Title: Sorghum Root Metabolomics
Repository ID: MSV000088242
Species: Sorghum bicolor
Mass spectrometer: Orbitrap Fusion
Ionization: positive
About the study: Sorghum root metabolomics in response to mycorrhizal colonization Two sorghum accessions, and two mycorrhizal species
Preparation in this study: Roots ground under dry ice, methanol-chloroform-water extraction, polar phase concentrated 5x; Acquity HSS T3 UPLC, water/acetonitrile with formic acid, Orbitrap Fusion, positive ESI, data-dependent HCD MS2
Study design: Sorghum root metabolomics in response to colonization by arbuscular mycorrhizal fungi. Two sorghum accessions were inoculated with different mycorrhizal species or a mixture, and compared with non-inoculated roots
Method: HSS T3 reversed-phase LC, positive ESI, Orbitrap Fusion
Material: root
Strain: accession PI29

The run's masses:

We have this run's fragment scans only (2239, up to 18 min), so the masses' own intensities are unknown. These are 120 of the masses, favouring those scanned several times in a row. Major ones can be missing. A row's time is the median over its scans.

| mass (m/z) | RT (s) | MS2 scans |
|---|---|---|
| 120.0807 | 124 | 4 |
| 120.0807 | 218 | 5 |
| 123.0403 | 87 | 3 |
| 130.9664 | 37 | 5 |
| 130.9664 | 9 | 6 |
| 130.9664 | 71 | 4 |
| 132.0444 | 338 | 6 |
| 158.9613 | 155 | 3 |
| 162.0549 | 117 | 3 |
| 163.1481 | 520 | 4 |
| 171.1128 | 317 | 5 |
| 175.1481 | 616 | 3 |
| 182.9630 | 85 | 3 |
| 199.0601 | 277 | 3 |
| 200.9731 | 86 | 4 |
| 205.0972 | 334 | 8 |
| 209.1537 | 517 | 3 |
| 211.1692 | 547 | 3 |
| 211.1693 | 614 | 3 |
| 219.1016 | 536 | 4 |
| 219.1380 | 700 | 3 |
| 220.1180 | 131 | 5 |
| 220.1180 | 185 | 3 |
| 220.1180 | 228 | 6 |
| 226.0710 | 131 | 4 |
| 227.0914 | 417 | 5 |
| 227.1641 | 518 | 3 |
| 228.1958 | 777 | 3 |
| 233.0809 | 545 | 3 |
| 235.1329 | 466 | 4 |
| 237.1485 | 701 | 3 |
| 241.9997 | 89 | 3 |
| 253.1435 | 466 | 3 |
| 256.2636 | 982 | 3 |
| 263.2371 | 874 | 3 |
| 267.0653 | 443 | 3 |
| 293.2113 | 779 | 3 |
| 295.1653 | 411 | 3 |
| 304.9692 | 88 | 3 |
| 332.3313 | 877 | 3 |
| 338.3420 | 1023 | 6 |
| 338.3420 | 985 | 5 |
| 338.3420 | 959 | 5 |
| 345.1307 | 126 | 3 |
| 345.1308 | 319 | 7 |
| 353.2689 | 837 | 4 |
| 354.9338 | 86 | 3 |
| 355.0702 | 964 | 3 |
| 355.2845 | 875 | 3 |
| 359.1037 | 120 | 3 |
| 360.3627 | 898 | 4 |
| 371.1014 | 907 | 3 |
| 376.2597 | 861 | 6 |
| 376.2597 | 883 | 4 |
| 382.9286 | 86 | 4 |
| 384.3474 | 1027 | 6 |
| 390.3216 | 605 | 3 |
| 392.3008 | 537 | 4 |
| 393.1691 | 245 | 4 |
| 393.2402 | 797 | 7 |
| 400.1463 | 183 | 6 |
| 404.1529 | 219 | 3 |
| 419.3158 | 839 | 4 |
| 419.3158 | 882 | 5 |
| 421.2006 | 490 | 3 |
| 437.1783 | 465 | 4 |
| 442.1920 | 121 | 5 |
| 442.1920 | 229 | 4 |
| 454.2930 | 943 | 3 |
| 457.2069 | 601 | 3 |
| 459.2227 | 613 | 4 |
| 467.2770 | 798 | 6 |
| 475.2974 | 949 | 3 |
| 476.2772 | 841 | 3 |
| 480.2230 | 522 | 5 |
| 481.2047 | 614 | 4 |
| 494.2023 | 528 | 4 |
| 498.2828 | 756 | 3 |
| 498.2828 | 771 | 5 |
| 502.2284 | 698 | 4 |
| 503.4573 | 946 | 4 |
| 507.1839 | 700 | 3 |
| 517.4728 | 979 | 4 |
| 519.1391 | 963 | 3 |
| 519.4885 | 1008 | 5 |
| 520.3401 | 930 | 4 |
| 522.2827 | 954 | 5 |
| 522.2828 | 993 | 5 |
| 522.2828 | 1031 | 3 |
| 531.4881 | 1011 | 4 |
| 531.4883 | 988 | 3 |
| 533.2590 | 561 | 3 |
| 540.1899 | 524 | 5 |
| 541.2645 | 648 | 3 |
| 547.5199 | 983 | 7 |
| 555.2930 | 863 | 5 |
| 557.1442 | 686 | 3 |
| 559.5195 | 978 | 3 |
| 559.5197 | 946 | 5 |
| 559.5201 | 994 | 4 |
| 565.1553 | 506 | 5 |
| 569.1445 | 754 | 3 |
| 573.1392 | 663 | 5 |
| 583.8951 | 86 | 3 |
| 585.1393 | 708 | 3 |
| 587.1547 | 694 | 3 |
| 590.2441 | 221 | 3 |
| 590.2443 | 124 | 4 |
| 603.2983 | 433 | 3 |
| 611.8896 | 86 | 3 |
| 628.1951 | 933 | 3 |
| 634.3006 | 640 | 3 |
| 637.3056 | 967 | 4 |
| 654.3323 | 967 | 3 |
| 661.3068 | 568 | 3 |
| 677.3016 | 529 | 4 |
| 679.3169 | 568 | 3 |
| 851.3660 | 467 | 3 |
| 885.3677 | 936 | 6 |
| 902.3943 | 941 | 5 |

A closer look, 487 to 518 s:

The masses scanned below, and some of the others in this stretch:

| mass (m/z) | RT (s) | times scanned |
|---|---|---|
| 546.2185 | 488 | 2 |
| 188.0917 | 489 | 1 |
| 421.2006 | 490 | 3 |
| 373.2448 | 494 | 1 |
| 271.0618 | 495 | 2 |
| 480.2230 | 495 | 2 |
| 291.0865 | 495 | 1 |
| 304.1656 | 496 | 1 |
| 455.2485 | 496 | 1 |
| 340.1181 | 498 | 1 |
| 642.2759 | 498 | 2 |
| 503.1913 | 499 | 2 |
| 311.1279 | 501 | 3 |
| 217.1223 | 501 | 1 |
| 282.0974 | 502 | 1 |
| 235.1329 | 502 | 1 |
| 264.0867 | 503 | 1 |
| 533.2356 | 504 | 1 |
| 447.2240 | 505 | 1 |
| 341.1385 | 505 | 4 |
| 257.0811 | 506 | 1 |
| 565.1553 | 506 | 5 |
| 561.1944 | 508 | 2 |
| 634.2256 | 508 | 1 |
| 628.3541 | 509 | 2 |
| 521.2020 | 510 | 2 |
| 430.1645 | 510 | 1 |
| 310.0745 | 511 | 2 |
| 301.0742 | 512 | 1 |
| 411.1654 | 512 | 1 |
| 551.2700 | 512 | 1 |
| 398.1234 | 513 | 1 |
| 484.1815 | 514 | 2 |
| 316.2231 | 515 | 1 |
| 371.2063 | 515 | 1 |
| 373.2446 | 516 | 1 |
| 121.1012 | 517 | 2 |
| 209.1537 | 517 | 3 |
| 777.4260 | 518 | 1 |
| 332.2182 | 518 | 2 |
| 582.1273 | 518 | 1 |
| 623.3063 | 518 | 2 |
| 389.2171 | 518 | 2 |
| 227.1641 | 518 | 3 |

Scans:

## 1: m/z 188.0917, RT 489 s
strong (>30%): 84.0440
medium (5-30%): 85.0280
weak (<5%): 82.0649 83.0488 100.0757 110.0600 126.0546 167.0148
Ion formula C8H14NO4+; adduct and structure open.
Peaks:
- m/z 85.0280 C4H5O2+
- m/z 84.0440 C4H6NO+
- m/z 83.0488 C5H7O+

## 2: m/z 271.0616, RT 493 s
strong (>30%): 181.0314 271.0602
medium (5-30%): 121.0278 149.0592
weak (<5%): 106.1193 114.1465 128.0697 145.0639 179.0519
Small ions: 145.0639 C10H9O+. No confident formula. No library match.

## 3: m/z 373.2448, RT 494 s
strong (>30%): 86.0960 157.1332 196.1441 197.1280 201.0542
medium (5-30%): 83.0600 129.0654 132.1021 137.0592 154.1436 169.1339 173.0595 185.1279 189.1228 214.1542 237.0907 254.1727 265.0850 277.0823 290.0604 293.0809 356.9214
Ion C17H33N4O5+, likely [M+H]+ of C17H32N4O5; structure open.
Peaks:
- m/z 214.1542 C10H20N3O2+
- m/z 201.0542 C12H9O3+
- m/z 197.1280 C10H17N2O2+
- m/z 196.1441 C10H18N3O+
- m/z 189.1228 C8H17N2O3+
- m/z 185.1279 C9H17N2O2+
- m/z 173.0595 C11H9O2+
- m/z 169.1339 C9H17N2O+
- m/z 157.1332 C8H17N2O+
- m/z 137.0592 C8H9O2+
- m/z 132.1021 C6H14NO2+
- m/z 129.0654 C5H9N2O2+
- m/z 86.0960 C5H12N+
- m/z 83.0600 C4H7N2+

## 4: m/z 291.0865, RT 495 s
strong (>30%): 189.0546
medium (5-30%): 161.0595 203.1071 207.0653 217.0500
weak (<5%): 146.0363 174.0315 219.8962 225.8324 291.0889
Ion formula C15H15O6+; adduct and structure open.
Peaks:
- m/z 207.0653 C11H11O4+ (C4H4O2 lost)
- m/z 189.0546 C11H9O3+
- m/z 161.0595 C10H9O2+

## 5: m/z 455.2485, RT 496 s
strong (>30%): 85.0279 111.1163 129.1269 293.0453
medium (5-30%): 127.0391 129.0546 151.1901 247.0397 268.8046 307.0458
Ion C20H39O11+, likely [M+H]+ of C20H38O11; structure open.
Peaks:
- m/z 129.1269 C8H17O+
- m/z 129.0546 C6H9O3+
- m/z 127.0391 C6H7O3+
- m/z 111.1163 C8H15+
- m/z 85.0279 C4H5O2+

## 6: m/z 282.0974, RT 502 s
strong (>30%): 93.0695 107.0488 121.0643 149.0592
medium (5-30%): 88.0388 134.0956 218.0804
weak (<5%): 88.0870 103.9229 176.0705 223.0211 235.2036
Ion C13H16NO6+, likely [M+H]+ of C13H15NO6; structure open. Likely class: Carboxylic acids and derivatives.
Peaks:
- m/z 218.0804 C12H12NO3+ (CH2O2 + H2O lost)
- m/z 176.0705 C10H10NO2+
- m/z 149.0592 C9H9O2+
- m/z 134.0956 C9H12N+
- m/z 121.0643 C8H9O+
- m/z 107.0488 C7H7O+
- m/z 93.0695 C7H9+
- m/z 88.0388 C3H6NO2+

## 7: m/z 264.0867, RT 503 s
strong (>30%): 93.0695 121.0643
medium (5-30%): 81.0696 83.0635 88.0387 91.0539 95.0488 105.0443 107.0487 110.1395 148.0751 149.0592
Appears at about the same time as scan 6, and together they fit one molecule, C13H15NO6, as [M+H]+ there and [M+H-H2O]+ here. So this ion is probably C13H14NO5+.
Peaks:
- m/z 149.0592 C9H9O2+
- m/z 148.0751 C9H10NO+
- m/z 121.0643 C8H9O+
- m/z 107.0487 C7H7O+
- m/z 95.0488 C6H7O+
- m/z 93.0695 C7H9+
- m/z 91.0539 C7H7+
- m/z 88.0387 C3H6NO2+
- m/z 81.0696 C6H9+

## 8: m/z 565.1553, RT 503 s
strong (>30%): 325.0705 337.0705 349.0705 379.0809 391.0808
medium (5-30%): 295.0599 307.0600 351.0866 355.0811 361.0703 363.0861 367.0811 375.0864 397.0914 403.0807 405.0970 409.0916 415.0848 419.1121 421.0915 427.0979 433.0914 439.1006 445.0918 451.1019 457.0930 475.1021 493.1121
Putatively Isoschaftoside (C26H28O14, [M+H]+): O=c1cc(-c2ccc(O)cc2)oc2c(C3OC(CO)C(O)C(O)C3O)c(O)c(C3OCC(O)C(O)C3O)c(O)c12. Class: Phenylpropanoids and polyketides > Flavonoids.
Peaks:
- m/z 475.1021 C26H19O9+
- m/z 451.1019 C24H19O9+
- m/z 439.1006 C23H19O9+
- m/z 433.0914 C24H17O8+
- m/z 421.0915 C23H17O8+
- m/z 419.1121 C24H19O7+
- m/z 415.0848 C17H19O12+
- m/z 403.0807 C23H15O7+
- m/z 397.0914 C21H17O8+
- m/z 367.0811 C20H15O7+
- m/z 337.0705 C19H13O6+
- m/z 325.0705 C18H13O6+
- m/z 307.0600 C18H11O5+
- m/z 295.0599 C17H11O5+

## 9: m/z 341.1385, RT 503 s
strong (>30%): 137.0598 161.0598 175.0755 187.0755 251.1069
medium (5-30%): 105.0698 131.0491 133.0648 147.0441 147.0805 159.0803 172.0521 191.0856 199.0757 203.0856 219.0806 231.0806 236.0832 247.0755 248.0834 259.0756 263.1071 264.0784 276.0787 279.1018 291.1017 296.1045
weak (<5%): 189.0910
Ion formula C20H21O5+; adduct and structure open.
Peaks:
- m/z 247.0755 C17H11O2+
- m/z 231.0806 C17H11O+
- m/z 219.0806 C16H11O+
- m/z 203.0856 C16H11+
- m/z 199.0757 C13H11O2+
- m/z 191.0856 C15H11+
- m/z 189.0910 C12H13O2+
- m/z 187.0755 C12H11O2+
- m/z 175.0755 C11H11O2+
- m/z 172.0521 C11H8O2+•
- m/z 161.0598 C10H9O2+
- m/z 159.0803 C11H11O+
- m/z 147.0805 C10H11O+
- m/z 147.0441 C9H7O2+
- m/z 137.0598 C8H9O2+
- m/z 133.0648 C9H9O+
- m/z 131.0491 C9H7O+
- m/z 105.0698 C8H9+
Chance of each structure for C20H22O6 [M+H-H2O]+:
- Dehydrodiconiferyl alcohol, COc1cc(C2Oc3c(OC)cc(C=CCO)cc3C2CO)ccc1O 0.09
- COc1cc(C2Oc3cc(C=CCO)cc(OC)c3C2CO)ccc1O 0.03
- not listed 0.88

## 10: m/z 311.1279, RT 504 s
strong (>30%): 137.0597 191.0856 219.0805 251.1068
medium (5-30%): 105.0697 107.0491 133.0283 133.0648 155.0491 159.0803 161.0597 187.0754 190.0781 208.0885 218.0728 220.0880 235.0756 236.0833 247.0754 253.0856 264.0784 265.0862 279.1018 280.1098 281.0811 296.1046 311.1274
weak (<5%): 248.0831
Ion formula C19H19O4+; adduct and structure open.
Peaks:
- m/z 311.1274 precursor
- m/z 253.0856 C16H13O3+ (C3H6O lost)
- m/z 247.0754 C17H11O2+
- m/z 236.0833 C16H12O2+•
- m/z 219.0805 C16H11O+ (C3H8O3 lost)
- m/z 218.0728 C16H10O+•
- m/z 191.0856 C15H11+
- m/z 187.0754 C12H11O2+
- m/z 161.0597 C10H9O2+
- m/z 159.0803 C11H11O+
- m/z 155.0491 C11H7O+
- m/z 137.0597 C8H9O2+
- m/z 133.0648 C9H9O+
- m/z 133.0283 C8H5O2+
- m/z 107.0491 C7H7O+
- m/z 105.0697 C8H9+

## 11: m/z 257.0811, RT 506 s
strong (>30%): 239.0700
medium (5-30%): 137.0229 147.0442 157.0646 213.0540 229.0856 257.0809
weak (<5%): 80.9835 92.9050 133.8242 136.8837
Ion formula C15H13O4+; adduct and structure open.
Peaks:
- m/z 257.0809 precursor
- m/z 239.0700 C15H11O3+ (H2O lost)
- m/z 229.0856 C14H13O3+ (CO lost)
- m/z 213.0540 C13H9O3+ (C2H4O lost)
- m/z 157.0646 C11H9O+
- m/z 147.0442 C9H7O2+
- m/z 137.0229 C7H5O3+

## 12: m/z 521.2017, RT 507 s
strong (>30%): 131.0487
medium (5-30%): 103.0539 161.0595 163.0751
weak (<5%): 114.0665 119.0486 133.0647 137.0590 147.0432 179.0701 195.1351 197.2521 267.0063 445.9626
Ion formula C26H33O11+; adduct and structure open.
Peaks:
- m/z 163.0751 C10H11O2+
- m/z 161.0595 C10H9O2+
- m/z 147.0432 C9H7O2+
- m/z 137.0590 C8H9O2+
- m/z 131.0487 C9H7O+
- m/z 103.0539 C8H7+

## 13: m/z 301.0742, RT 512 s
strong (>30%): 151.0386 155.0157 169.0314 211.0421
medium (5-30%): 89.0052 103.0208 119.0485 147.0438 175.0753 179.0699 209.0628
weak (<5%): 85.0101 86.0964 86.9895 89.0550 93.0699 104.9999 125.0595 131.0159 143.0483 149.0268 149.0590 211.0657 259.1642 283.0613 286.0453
Ion formula C13H17O6S+; adduct and structure open.
Peaks:
- m/z 211.0421 C10H11O3S+ (C3H6O3 lost)
- m/z 209.0628 C11H13O2S+ (C2H4O4 lost)
- m/z 179.0699 C10H11O3+
- m/z 175.0753 C11H11O2+
- m/z 169.0314 C8H9O2S+
- m/z 155.0157 C7H7O2S+
- m/z 151.0386 C8H7O3+
- m/z 149.0268 C5H9O3S+
- m/z 147.0438 C9H7O2+
- m/z 143.0483 C10H7O+
- m/z 125.0595 C7H9O2+
- m/z 119.0485 C8H7O+
- m/z 104.9999 C3H5O2S+
- m/z 103.0208 C4H7OS+
- m/z 89.0052 C3H5OS+

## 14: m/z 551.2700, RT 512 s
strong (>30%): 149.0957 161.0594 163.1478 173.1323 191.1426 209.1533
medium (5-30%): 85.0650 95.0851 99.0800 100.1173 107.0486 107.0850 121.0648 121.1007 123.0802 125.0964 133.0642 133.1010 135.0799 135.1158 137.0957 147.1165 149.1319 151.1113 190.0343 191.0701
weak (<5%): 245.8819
Ion formula C25H43O13+; adduct and structure open.
Peaks:
- m/z 209.1533 C13H21O2+
- m/z 191.1426 C13H19O+
- m/z 191.0701 C11H11O3+
- m/z 173.1323 C13H17+
- m/z 163.1478 C12H19+
- m/z 161.0594 C10H9O2+
- m/z 151.1113 C10H15O+
- m/z 149.1319 C11H17+
- m/z 149.0957 C10H13O+
- m/z 147.1165 C11H15+
- m/z 137.0957 C9H13O+
- m/z 135.1158 C10H15+
- m/z 135.0799 C9H11O+
- m/z 133.1010 C10H13+
- m/z 133.0642 C9H9O+
- m/z 125.0964 C8H13O+
- m/z 123.0802 C8H11O+
- m/z 121.1007 C9H13+
- m/z 121.0648 C8H9O+
- m/z 107.0850 C8H11+
- m/z 107.0486 C7H7O+
- m/z 99.0800 C6H11O+
- m/z 95.0851 C7H11+
- m/z 85.0650 C5H9O+

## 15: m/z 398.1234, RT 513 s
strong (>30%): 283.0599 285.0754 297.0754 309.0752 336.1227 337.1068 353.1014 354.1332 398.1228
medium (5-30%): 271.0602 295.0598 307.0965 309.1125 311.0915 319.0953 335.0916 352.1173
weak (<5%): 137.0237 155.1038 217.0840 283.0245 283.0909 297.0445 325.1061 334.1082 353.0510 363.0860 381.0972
Ion formula C21H20NO7+; adduct and structure open.
Peaks:
- m/z 398.1228 precursor
- m/z 363.0860 C21H15O6+ (H2O + NH3 lost)
- m/z 354.1332 C20H20NO5+ (CO2 lost)
- m/z 353.1014 C20H17O6+ (CH3NO lost)
- m/z 352.1173 C20H18NO5+ (CH2O2 lost)
- m/z 337.1068 C20H17O5+ (CH3NO2 lost)
- m/z 336.1227 C20H18NO4+ (CH2O3 lost)
- m/z 325.1061 C19H17O5+ (C2H3NO2 lost)
- m/z 319.0953 C20H15O4+ (CH5NO3 lost)
- m/z 309.0752 C18H13O5+ (C3H7NO2 lost)
- m/z 297.0754 C17H13O5+
- m/z 295.0598 C17H11O5+
- m/z 285.0754 C16H13O5+
- m/z 283.0599 C16H11O5+
- m/z 271.0602 C15H11O5+

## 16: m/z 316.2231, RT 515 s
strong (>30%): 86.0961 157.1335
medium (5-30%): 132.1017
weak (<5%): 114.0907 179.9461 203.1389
Ion C15H30N3O4+, likely [M+H]+ of C15H29N3O4; structure open.
Peaks:
- m/z 157.1335 C8H17N2O+
- m/z 132.1017 C6H14NO2+
- m/z 86.0961 C5H12N+
Chance of each structure for C15H29N3O4 [M+H]+:
- Leu-Ala-Leu, CC(C)CC(N)C(=O)NC(C)C(=O)NC(CC(C)C)C(=O)O 0.13
- not listed 0.87

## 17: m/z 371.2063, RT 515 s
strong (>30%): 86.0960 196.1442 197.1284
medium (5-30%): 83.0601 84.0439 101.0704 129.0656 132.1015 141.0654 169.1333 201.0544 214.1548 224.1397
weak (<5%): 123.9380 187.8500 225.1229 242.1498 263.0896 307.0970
Small ions: 169.1333 C9H17N2O+, 141.0654 C6H9N2O2+, 132.1015 C6H14NO2+, 129.0656 C5H9N2O2+, 101.0704 C4H9N2O+, 86.0960 C5H12N+, 84.0439 C4H6NO+, 83.0601 C4H7N2+. Often a marker: 86.0960 (leucine or isoleucine immonium); isomers are possible. No confident formula. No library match.

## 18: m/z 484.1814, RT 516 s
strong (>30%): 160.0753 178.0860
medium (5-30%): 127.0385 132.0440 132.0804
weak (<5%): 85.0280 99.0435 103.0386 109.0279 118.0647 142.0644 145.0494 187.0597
Ion formula C22H30NO11+; adduct and structure open.
Peaks:
- m/z 178.0860 C10H12NO2+
- m/z 160.0753 C10H10NO+
- m/z 132.0804 C9H10N+
- m/z 132.0440 C8H6NO+
- m/z 127.0385 C6H7O3+

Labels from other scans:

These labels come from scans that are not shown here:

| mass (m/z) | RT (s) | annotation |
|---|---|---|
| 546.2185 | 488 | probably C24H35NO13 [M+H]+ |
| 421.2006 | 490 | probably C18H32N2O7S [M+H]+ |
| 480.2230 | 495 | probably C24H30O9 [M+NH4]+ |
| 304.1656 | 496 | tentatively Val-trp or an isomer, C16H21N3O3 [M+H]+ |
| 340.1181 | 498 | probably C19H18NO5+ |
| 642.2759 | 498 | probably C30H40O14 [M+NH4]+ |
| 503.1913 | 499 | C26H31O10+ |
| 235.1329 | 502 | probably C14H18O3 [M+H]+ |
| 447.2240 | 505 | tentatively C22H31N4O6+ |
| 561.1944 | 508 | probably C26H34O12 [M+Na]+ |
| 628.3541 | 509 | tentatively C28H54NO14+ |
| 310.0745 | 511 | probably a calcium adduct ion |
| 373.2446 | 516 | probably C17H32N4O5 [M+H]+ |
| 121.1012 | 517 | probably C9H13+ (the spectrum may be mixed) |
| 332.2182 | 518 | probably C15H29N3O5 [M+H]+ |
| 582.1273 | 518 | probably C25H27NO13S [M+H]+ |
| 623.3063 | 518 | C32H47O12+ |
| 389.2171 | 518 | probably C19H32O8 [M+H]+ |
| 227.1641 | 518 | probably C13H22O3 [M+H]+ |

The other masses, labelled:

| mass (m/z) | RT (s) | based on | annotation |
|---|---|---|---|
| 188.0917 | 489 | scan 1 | C8H14NO4+ |
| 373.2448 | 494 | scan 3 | probably C17H32N4O5 [M+H]+ |
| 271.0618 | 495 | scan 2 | unknown |
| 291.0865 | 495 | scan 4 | C15H15O6+ |
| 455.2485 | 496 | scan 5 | probably C20H38O11 [M+H]+ |
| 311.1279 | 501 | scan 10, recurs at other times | C19H19O4+ (perhaps background, or a peak's tail) |
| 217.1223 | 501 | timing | probably [M+H-H2O]+ of the molecule that gives 235.1329 (C14H18O3) |
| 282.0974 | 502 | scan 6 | probably C13H15NO6 [M+H]+ |
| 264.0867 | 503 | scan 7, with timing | probably [M+H-H2O]+ of the molecule that gives 282.0974 (C13H15NO6) |
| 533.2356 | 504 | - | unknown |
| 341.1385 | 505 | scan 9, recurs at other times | C20H21O5+ (perhaps background, or a peak's tail) |
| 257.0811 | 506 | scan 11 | C15H13O4+ |
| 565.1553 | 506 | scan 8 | putatively Isoschaftoside, C26H28O14 [M+H]+ |
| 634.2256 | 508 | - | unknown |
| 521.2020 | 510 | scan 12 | C26H33O11+ |
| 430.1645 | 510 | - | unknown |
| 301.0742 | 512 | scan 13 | C13H17O6S+ |
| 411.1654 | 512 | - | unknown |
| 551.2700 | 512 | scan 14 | C25H43O13+ |
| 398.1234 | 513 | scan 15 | C21H20NO7+ |
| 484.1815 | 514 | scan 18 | C22H30NO11+ |
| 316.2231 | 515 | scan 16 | probably C15H29N3O4 [M+H]+ |
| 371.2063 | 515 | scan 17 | unknown |
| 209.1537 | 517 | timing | probably [M+H-H2O]+ of the molecule that gives 227.1641 (C13H22O3) |
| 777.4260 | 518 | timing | probably [2M+H]+ of the molecule that gives 389.2171 (C19H32O8) |

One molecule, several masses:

- At 502 s, 2 masses probably come from one molecule, C13H15NO6: 282.0974 [M+H]+ and 264.0867 [M+H-H2O]+.
- At 502 s, 2 masses probably come from one molecule, C14H18O3: 235.1329 [M+H]+ and 217.1223 [M+H-H2O]+.
- At 518 s, 2 masses probably come from one molecule, C19H32O8: 389.2171 [M+H]+ and 777.4260 [2M+H]+.
- At 518 s, 2 masses probably come from one molecule, C13H22O3: 227.1641 [M+H]+ and 209.1537 [M+H-H2O]+.